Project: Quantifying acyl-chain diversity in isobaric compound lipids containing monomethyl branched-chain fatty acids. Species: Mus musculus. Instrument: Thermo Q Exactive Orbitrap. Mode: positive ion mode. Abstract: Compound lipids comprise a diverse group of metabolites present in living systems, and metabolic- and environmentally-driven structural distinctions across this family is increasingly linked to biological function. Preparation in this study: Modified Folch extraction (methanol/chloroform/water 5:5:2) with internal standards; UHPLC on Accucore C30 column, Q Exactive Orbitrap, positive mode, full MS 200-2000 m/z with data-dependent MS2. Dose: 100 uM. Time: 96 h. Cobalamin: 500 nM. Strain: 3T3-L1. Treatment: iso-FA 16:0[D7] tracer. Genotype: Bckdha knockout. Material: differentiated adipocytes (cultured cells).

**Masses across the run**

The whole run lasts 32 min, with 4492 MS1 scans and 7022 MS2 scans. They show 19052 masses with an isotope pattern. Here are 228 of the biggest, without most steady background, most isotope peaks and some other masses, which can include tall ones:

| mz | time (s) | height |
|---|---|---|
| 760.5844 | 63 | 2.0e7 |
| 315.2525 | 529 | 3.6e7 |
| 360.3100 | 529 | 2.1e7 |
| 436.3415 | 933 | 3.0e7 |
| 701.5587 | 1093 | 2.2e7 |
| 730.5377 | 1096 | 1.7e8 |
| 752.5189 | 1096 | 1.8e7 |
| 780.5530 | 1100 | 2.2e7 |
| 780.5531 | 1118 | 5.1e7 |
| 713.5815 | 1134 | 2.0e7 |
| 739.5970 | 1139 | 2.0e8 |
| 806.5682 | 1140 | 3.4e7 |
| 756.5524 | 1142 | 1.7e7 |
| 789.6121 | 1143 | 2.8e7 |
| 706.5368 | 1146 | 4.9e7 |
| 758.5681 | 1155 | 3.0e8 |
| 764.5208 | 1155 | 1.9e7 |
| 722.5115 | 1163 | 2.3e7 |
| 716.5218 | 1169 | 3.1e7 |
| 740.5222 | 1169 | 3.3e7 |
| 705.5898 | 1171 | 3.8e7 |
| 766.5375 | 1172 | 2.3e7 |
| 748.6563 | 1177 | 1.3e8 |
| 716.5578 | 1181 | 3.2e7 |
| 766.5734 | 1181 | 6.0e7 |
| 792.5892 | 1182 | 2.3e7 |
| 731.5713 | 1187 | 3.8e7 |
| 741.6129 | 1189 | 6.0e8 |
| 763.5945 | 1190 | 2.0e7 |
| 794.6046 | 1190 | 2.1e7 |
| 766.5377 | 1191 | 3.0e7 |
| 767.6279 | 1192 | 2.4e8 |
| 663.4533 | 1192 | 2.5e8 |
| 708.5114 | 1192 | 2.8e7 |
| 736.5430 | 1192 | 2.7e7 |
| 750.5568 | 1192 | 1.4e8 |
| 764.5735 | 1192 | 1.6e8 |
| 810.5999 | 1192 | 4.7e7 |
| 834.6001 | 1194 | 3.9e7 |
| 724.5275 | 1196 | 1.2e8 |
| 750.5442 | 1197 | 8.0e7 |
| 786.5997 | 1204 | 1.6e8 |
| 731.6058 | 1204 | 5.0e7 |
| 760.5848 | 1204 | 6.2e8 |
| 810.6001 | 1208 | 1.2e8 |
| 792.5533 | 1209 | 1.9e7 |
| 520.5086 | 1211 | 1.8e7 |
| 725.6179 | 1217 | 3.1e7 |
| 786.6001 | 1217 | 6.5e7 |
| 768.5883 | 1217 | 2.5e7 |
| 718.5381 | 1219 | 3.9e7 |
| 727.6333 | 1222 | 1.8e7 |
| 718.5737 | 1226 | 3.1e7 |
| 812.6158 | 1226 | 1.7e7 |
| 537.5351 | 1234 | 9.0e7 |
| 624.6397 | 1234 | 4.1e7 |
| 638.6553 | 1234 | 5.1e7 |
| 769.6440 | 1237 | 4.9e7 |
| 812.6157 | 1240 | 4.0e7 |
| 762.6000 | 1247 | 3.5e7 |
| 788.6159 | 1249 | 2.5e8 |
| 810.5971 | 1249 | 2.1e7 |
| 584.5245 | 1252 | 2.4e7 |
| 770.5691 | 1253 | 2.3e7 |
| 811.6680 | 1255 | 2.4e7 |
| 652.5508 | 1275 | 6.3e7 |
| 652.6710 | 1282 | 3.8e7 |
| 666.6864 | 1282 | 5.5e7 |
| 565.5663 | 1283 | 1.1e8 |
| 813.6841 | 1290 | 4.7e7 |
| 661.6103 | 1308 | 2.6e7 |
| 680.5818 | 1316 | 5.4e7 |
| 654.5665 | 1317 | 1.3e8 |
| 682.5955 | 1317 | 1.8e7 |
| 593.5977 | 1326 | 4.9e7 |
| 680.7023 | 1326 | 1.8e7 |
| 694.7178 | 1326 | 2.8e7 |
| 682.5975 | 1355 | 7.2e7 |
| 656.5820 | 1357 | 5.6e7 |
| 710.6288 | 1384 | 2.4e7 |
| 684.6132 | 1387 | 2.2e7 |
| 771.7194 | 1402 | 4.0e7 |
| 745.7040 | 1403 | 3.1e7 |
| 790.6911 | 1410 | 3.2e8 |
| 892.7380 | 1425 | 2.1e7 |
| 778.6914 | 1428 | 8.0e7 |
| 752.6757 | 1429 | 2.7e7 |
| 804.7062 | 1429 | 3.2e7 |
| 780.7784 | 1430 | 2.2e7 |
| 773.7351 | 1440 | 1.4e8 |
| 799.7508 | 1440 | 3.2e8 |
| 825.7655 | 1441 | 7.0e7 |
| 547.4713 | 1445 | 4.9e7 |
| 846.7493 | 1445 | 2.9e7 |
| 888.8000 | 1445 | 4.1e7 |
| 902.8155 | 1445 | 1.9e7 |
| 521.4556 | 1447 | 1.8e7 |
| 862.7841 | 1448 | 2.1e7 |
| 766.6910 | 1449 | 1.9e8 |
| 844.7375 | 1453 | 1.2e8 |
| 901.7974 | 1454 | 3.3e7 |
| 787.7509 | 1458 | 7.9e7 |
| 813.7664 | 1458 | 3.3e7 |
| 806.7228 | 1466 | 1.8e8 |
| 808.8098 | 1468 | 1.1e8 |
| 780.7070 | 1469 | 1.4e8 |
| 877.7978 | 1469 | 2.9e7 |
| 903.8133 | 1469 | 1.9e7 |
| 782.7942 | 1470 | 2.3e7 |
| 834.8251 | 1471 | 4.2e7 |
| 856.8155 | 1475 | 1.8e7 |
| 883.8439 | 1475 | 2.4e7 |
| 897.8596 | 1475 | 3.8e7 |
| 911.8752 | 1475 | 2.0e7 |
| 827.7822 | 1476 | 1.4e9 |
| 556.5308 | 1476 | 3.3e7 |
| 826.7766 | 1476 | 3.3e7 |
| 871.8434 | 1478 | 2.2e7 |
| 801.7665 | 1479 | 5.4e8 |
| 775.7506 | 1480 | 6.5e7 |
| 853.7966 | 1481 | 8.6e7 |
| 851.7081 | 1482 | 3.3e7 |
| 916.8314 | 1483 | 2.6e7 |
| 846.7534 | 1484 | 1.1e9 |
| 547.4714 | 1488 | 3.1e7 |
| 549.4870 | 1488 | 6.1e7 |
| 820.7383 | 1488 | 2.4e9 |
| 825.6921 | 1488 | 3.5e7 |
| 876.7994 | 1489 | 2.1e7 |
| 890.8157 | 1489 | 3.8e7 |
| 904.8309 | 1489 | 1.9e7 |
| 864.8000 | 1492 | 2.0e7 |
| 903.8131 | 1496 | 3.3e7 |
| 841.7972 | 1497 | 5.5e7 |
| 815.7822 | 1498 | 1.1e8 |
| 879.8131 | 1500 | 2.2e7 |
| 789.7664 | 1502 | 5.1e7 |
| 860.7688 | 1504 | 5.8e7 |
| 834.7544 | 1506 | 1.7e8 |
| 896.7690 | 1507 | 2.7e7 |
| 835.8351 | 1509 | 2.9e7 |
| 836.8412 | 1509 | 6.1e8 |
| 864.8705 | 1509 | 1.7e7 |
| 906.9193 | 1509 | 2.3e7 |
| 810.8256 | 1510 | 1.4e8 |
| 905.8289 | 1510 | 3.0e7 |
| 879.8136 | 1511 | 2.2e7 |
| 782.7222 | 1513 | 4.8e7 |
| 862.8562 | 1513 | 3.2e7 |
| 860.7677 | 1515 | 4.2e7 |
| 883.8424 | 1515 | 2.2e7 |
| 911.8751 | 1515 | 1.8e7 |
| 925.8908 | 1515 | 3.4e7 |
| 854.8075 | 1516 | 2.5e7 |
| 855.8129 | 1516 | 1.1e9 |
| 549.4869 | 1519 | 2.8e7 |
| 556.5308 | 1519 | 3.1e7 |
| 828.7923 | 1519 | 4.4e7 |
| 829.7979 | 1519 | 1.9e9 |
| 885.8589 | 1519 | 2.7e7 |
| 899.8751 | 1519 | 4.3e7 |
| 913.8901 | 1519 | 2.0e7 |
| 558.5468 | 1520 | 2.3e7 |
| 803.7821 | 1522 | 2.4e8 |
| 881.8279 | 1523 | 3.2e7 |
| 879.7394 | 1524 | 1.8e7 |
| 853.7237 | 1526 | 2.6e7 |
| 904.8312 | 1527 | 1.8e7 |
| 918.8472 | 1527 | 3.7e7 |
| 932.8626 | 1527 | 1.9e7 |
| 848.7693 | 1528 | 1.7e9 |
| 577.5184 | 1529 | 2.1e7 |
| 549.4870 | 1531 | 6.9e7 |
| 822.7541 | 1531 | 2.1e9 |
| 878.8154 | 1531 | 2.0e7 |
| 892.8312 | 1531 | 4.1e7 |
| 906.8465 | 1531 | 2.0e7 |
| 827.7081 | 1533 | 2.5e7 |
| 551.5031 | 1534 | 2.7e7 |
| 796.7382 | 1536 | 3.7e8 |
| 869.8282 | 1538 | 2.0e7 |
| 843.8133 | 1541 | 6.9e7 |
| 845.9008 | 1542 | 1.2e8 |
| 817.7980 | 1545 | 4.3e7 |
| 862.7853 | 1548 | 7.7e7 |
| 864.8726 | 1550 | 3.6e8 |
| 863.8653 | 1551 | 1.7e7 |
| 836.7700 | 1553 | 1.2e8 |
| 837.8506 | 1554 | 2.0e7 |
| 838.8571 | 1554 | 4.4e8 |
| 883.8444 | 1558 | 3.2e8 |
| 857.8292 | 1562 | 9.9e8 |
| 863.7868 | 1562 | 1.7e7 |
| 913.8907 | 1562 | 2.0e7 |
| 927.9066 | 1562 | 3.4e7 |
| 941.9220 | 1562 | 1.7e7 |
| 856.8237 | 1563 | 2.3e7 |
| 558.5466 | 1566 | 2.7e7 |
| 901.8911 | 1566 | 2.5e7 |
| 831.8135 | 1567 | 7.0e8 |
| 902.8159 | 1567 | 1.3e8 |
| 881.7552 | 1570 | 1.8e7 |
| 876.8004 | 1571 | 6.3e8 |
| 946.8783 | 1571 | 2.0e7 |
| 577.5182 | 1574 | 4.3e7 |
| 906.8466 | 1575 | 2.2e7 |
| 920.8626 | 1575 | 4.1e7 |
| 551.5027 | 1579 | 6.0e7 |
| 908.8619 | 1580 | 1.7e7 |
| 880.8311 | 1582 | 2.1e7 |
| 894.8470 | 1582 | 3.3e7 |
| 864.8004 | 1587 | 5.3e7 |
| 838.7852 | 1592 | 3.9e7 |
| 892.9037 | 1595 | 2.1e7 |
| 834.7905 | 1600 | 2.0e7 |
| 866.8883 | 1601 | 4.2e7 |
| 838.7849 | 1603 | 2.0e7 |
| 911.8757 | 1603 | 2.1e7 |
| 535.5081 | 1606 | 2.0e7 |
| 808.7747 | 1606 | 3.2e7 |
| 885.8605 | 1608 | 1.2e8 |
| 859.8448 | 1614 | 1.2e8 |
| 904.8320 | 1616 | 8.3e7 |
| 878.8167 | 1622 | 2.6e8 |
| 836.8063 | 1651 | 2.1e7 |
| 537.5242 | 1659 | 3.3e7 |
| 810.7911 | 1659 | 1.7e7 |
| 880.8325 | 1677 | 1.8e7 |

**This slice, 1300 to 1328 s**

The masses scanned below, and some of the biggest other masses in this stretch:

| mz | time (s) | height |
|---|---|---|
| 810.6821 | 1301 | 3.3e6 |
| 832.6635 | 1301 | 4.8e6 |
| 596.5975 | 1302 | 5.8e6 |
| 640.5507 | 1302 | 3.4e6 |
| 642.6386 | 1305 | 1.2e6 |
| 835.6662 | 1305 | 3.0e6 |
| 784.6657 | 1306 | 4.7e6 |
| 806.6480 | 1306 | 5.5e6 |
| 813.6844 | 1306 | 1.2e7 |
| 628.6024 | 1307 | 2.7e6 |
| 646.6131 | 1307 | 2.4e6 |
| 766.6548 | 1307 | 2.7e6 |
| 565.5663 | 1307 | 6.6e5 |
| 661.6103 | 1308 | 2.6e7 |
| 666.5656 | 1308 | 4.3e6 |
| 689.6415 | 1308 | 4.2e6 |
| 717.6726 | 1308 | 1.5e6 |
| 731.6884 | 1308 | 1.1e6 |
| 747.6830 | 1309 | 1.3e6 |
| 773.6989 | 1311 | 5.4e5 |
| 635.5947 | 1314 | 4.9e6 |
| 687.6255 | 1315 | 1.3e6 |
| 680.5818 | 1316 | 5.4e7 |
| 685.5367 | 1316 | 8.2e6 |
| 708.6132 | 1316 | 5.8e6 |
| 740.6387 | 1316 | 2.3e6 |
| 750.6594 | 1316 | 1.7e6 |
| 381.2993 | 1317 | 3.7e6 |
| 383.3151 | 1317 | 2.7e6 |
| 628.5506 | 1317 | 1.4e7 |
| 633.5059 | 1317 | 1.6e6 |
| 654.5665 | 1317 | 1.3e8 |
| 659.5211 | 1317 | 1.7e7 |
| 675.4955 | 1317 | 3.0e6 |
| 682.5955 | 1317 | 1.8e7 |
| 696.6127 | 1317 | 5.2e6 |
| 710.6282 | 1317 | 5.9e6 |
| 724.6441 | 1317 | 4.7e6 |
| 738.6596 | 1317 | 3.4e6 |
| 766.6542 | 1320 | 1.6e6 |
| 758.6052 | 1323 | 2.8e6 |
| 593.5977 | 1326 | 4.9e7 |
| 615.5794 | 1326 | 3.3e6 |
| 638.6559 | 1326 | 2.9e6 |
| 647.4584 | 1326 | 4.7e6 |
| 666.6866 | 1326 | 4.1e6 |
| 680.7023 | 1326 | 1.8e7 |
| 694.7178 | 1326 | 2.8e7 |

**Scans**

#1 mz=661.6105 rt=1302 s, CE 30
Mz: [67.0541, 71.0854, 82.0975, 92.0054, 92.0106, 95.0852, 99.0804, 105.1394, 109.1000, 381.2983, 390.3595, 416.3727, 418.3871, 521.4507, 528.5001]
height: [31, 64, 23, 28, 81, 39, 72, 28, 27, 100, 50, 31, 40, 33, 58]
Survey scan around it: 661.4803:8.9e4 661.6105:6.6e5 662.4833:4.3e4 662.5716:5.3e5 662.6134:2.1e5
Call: Fragments with one fitting formula: 99.0804 C6H11O+, 95.0852 C7H11+, 71.0854 C5H11+, 67.0541 C5H7+. Candidate ion formulas, none certain: C43H81O4+ 0.20. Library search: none.

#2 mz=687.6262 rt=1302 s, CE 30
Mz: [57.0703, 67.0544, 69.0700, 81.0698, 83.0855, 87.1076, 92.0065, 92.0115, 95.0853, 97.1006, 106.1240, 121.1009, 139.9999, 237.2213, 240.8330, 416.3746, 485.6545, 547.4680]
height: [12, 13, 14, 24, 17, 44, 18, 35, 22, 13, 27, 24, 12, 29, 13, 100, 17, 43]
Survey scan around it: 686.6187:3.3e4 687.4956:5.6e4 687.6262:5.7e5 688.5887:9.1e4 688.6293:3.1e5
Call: Fragments with one fitting formula: 121.1009 C9H13+, 97.1006 C7H13+, 95.0853 C7H11+, 83.0855 C6H11+, 81.0698 C6H9+, 69.0700 C5H9+, 67.0544 C5H7+. Formula: undetermined. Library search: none.

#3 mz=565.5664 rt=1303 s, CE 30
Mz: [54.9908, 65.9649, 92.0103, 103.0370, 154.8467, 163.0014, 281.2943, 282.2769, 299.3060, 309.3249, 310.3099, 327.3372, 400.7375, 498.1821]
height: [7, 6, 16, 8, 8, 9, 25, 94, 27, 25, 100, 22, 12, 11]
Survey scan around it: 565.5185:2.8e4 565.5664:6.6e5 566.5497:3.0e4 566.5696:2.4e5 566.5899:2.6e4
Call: Tentative composition C36H73N2O2+. This spectrum alone may not be enough to confirm it. Confidence 0.83.
Fragment ions:
  327.3372: C20H43N2O+
  310.3099: C20H40NO+
  309.3249: C20H41N2+
  299.3060: C18H39N2O+
  281.2943: C18H37N2+
Ranked candidates for C36H72N2O2 [M+H]+:
  N-[2-(hexadecanoylamino)ethyl]octadecanamide, CCCCCCCCCCCCCCCCCC(=O)NCCNC(=O)CCCCCCCCCCCCCCC (0.11)
  CCCCCCCCCCCCCCCC(=O)NCCN(CC)C(=O)CCCCCCCCCCCCCCC (in silico) (0.05)
  not listed (0.84)

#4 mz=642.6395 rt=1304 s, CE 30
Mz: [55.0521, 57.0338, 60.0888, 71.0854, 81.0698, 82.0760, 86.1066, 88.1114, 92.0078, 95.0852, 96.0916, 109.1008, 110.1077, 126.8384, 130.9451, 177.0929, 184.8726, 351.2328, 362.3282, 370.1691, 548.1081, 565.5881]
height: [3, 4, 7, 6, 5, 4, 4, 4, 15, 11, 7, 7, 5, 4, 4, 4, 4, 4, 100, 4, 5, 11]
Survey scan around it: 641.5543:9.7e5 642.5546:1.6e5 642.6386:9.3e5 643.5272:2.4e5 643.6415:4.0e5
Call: Fragments with one fitting formula: 109.1008 C8H13+, 95.0852 C7H11+, 71.0854 C5H11+. Formula: undetermined. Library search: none.

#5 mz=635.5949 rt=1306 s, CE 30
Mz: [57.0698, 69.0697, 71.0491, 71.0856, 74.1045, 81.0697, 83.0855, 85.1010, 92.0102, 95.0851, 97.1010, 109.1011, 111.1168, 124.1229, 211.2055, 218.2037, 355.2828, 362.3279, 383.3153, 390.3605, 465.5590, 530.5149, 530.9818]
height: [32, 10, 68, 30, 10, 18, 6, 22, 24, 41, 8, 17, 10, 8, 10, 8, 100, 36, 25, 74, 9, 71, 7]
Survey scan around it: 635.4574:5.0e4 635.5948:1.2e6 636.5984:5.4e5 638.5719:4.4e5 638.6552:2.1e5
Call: Fragments with one fitting formula: 111.1168 C8H15+, 109.1011 C8H13+, 97.1010 C7H13+, 95.0851 C7H11+, 85.1010 C6H13+, 83.0855 C6H11+, 81.0697 C6H9+, 71.0856 C5H11+, 71.0491 C4H7O+, 69.0697 C5H9+, 57.0698 C4H9+. Formula: undetermined. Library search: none.

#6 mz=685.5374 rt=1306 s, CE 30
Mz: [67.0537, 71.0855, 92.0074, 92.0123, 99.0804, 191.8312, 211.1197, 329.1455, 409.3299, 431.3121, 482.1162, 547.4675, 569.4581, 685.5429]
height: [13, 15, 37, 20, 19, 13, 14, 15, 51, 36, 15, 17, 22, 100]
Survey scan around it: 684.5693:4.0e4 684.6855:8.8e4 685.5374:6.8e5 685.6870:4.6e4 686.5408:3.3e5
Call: Fragments with one fitting formula: 99.0804 C6H11O+, 71.0855 C5H11+, 67.0537 C5H7+. Formula: undetermined. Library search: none.

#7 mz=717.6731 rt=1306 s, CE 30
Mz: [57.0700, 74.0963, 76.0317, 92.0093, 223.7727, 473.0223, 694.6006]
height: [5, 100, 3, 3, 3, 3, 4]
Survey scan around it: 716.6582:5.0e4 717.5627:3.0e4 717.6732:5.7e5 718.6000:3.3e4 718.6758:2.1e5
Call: Fragments with one fitting formula: 74.0963 C4H12N+, 57.0700 C4H9+. Formula: undetermined. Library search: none.

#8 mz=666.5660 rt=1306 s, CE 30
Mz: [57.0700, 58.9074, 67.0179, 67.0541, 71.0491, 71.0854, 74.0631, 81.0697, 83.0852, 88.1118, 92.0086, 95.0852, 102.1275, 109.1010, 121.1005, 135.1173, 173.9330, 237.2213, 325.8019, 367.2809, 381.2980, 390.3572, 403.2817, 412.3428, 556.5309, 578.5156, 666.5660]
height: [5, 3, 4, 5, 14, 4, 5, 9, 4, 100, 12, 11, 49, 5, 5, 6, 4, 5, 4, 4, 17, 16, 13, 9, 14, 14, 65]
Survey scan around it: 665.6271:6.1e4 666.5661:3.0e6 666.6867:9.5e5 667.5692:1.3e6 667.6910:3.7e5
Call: Tentative composition C40H76NO6+. Confidence 0.51.
Fragment ions:
  666.5660: precursor
  390.3572: C22H48NO4+
  381.2980: C23H41O4+
  237.2213: C16H29O+
  135.1173: C10H15+
  121.1005: C9H13+
  109.1010: C8H13+
  95.0852: C7H11+
  83.0852: C6H11+
  81.0697: C6H9+
  71.0491: C4H7O+
  67.0541: C5H7+
  57.0700: C4H9+

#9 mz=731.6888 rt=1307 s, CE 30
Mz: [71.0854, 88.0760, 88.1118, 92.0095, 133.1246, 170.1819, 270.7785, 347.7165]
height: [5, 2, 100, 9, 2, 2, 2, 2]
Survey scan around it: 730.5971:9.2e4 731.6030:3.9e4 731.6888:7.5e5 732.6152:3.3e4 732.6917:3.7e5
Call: Fragments with one fitting formula: 88.1118 C5H14N+, 71.0854 C5H11+. Formula: undetermined. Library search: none.

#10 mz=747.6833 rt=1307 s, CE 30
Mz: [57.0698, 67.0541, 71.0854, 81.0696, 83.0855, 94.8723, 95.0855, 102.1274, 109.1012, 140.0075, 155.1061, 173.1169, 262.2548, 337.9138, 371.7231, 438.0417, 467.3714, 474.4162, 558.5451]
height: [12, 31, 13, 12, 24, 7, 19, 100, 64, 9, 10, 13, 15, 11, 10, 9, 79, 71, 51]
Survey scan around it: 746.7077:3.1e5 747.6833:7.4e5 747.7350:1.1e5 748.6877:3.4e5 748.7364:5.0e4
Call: Fragments with one fitting formula: 173.1169 C9H17O3+, 155.1061 C9H15O2+, 109.1012 C8H13+, 102.1274 C6H16N+, 95.0855 C7H11+, 83.0855 C6H11+, 81.0696 C6H9+, 71.0854 C5H11+, 67.0541 C5H7+, 57.0698 C4H9+. Formula: undetermined. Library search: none.

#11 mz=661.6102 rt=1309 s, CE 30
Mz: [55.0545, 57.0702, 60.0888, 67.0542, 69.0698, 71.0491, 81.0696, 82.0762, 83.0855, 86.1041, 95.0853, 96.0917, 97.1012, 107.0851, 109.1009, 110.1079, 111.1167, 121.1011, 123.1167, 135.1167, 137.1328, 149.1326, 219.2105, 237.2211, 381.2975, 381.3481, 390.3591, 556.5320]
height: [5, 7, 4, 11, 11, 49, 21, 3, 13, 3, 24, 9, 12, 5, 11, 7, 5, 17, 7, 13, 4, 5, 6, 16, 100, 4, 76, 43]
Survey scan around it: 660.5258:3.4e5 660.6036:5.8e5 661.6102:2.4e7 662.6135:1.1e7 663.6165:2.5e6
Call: Fragments with one fitting formula: 149.1326 C11H17+, 135.1167 C10H15+, 123.1167 C9H15+, 121.1011 C9H13+, 109.1009 C8H13+, 97.1012 C7H13+, 95.0853 C7H11+, 83.0855 C6H11+, 81.0696 C6H9+, 71.0491 C4H7O+, 69.0698 C5H9+, 67.0542 C5H7+, 57.0702 C4H9+. Formula: undetermined. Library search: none.

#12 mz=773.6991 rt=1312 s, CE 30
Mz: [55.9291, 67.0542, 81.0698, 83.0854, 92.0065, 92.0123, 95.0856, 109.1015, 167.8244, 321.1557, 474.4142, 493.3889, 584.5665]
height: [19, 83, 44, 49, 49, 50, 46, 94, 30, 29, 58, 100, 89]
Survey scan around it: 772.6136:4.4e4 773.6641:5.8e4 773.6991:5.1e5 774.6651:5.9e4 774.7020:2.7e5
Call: Fragments with one fitting formula: 109.1015 C8H13+, 95.0856 C7H11+, 83.0854 C6H11+, 81.0698 C6H9+, 67.0542 C5H7+. Formula: undetermined. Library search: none.

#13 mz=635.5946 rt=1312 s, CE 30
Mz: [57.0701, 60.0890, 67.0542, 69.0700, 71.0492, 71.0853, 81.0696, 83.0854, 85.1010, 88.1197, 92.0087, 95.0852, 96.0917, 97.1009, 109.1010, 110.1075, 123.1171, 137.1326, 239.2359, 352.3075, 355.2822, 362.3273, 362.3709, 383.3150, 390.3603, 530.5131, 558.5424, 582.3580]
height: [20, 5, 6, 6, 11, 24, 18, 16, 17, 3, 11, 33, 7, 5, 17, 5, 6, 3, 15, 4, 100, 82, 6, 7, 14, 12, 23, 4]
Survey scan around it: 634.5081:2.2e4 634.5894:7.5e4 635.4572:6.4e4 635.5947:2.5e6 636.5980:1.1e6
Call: Fragments with one fitting formula: 109.1010 C8H13+, 97.1009 C7H13+, 95.0852 C7H11+, 85.1010 C6H13+, 83.0854 C6H11+, 81.0696 C6H9+, 71.0853 C5H11+, 71.0492 C4H7O+, 69.0700 C5H9+, 67.0542 C5H7+, 57.0701 C4H9+. Formula: undetermined. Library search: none.

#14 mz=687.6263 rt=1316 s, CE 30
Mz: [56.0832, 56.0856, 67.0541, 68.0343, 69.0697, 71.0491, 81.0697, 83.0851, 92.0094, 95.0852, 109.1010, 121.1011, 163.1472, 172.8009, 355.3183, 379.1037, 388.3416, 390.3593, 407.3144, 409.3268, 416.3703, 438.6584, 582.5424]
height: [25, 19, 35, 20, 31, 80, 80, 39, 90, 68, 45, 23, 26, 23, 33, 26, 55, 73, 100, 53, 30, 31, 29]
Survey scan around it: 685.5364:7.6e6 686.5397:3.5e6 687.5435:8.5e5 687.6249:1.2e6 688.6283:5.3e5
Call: Fragments with one fitting formula: 163.1472 C12H19+, 121.1011 C9H13+, 109.1010 C8H13+, 95.0852 C7H11+, 83.0851 C6H11+, 81.0697 C6H9+, 71.0491 C4H7O+, 69.0697 C5H9+, 67.0541 C5H7+. Formula: undetermined. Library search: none.

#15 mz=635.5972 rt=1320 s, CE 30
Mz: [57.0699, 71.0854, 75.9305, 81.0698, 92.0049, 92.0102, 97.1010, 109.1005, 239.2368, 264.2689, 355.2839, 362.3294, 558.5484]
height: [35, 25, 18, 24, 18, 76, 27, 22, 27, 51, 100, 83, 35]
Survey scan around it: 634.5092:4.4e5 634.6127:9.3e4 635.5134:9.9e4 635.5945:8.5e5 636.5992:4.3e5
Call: Fragments with one fitting formula: 109.1005 C8H13+, 97.1010 C7H13+, 81.0698 C6H9+, 71.0854 C5H11+, 57.0699 C4H9+. Formula: undetermined. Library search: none.

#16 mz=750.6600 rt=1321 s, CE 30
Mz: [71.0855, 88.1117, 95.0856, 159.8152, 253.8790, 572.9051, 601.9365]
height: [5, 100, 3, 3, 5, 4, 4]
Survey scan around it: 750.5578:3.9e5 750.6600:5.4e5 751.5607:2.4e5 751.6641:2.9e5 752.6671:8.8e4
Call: Tentative composition C46H88NO6+. A better scan would help confirm this. Confidence 0.69.
Fragment ions:
  71.0855: C5H11+

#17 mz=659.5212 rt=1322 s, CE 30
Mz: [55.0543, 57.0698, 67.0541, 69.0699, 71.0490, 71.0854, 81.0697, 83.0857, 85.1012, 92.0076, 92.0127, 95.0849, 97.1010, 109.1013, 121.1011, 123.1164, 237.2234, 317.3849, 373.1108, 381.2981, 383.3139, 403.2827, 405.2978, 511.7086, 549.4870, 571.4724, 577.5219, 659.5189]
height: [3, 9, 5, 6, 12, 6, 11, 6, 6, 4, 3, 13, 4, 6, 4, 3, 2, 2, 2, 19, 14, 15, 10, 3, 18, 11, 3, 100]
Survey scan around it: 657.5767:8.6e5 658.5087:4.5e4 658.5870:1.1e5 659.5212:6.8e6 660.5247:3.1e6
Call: Tentative composition C39H72NaO6+.
Fragment ions:
  659.5189: precursor
  571.4724: C37H63O4+
  549.4870: C35H65O4+ (loss of C4H7NaO2)
  383.3139: C23H43O4+
  381.2981: C23H41O4+
  123.1164: C9H15+
  121.1011: C9H13+
  109.1013: C8H13+
  97.1010: C7H13+
  95.0849: C7H11+
  85.1012: C6H13+
  83.0857: C6H11+
  81.0697: C6H9+
  71.0854: C5H11+
  71.0490: C4H7O+
  69.0699: C5H9+
  67.0541: C5H7+
  57.0698: C4H9+
  55.0543: C4H7+

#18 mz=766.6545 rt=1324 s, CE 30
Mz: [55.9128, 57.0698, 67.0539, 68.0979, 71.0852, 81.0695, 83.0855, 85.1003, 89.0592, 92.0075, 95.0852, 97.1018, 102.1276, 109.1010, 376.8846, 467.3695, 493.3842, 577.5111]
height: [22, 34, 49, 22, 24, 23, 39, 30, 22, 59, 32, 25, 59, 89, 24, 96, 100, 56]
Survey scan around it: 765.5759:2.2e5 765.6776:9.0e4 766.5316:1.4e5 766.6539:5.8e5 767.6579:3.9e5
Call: Ion formula C46H88NO7+; adduct and structure open. Confidence 0.96. Class: Glycerolipids.
Fragment ions:
  109.1010: C8H13+
  97.1018: C7H13+
  95.0852: C7H11+
  85.1003: C6H13+
  83.0855: C6H11+
  81.0695: C6H9+
  71.0852: C5H11+
  67.0539: C5H7+
  57.0698: C4H9+

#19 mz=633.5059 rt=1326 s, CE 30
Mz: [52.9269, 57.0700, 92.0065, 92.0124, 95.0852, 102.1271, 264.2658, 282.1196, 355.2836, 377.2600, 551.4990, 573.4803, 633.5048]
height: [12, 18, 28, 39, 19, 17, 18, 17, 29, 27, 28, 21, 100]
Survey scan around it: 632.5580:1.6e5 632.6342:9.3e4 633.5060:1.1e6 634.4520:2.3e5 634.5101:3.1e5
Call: Ion formula C37H70NaO6+; adduct and structure open. A better scan would help confirm this.

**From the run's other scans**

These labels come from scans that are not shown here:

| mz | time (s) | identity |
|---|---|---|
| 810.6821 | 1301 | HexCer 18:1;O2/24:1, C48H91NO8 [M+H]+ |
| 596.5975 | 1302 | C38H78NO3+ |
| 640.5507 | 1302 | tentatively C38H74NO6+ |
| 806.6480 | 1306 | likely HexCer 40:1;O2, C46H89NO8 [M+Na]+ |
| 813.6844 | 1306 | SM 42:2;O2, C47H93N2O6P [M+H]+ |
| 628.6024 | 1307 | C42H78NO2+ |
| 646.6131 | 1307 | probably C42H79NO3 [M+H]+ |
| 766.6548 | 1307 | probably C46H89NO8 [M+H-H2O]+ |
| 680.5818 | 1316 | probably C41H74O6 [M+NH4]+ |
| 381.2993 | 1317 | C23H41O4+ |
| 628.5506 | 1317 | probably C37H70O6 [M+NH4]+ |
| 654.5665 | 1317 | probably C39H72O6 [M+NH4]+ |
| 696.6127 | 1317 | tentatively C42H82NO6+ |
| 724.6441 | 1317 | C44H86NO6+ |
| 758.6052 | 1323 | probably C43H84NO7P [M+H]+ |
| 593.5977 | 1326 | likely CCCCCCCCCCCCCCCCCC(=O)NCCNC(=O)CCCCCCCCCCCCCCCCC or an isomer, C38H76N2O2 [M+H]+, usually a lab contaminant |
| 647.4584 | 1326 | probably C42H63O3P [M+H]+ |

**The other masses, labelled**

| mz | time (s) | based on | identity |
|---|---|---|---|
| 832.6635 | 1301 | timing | probably [M+Na]+ of the molecule that gives 810.6821 (HexCer 18:1;O2/24:1) |
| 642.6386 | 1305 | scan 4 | unassigned |
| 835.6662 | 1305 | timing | probably [M+Na]+ of the molecule that gives 813.6844 (SM 42:2;O2) |
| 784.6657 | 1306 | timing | probably [M+H]+ of the molecule that gives 806.6480 (likely HexCer 40:1;O2) |
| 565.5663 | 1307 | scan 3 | tentatively C36H73N2O2+ |
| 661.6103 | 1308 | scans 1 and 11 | unassigned |
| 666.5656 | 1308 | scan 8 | tentatively C40H76NO6+ |
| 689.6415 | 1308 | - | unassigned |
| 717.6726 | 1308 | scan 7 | unassigned |
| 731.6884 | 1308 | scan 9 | unassigned |
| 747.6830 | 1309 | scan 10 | unassigned |
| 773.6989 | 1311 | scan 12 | unassigned |
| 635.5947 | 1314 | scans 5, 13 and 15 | unassigned |
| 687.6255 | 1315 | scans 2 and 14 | unassigned |
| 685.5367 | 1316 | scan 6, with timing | probably [M+Na]+ of the molecule that gives 680.5818 (C41H74O6) |
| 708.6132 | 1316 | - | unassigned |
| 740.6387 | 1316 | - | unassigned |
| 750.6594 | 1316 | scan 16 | tentatively C46H88NO6+ |
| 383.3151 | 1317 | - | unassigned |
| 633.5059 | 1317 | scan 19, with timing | probably [M+Na]+ of the molecule that gives 628.5506 (C37H70O6) |
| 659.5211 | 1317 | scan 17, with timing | probably [M+Na]+ of the molecule that gives 654.5665 (C39H72O6) |
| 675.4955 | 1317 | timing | probably [M+K]+ of the molecule that gives 654.5665 (C39H72O6) |
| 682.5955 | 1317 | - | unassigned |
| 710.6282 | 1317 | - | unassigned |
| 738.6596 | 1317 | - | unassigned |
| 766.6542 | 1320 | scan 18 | C46H88NO7+ |
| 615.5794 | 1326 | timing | probably [M+Na]+ of the molecule that gives 593.5977 (C38H76N2O2), usually a lab contaminant |
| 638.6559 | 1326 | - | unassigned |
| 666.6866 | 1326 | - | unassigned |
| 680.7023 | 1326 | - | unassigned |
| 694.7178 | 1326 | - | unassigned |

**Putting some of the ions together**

- At 1301 s, 2 masses probably come from one molecule, HexCer 18:1;O2/24:1 (C48H91NO8): 810.6821 [M+H]+ and 832.6635 [M+Na]+.
- At 1306 s, 2 masses probably come from one molecule, SM 42:2;O2 (C47H93N2O6P): 813.6844 [M+H]+ and 835.6662 [M+Na]+.
- At 1306 s, 2 masses probably come from one molecule, likely HexCer 40:1;O2 (C46H89NO8): 806.6480 [M+Na]+ and 784.6657 [M+H]+.
- At 1316 s, 2 masses probably come from one molecule, C41H74O6: 680.5818 [M+NH4]+ and 685.5367 [M+Na]+.
- At 1317 s, 3 masses probably come from one molecule, C39H72O6: 654.5665 [M+NH4]+, 659.5211 [M+Na]+ and 675.4955 [M+K]+.
- At 1317 s, 2 masses probably come from one molecule, C37H70O6: 628.5506 [M+NH4]+ and 633.5059 [M+Na]+.
- At 1326 s, 2 masses probably come from one molecule, likely CCCCCCCCCCCCCCCCCC(=O)NCCNC(=O)CCCCCCCCCCCCCCCCC or an isomer (C38H76N2O2), usually a lab contaminant: 593.5977 [M+H]+ and 615.5794 [M+Na]+.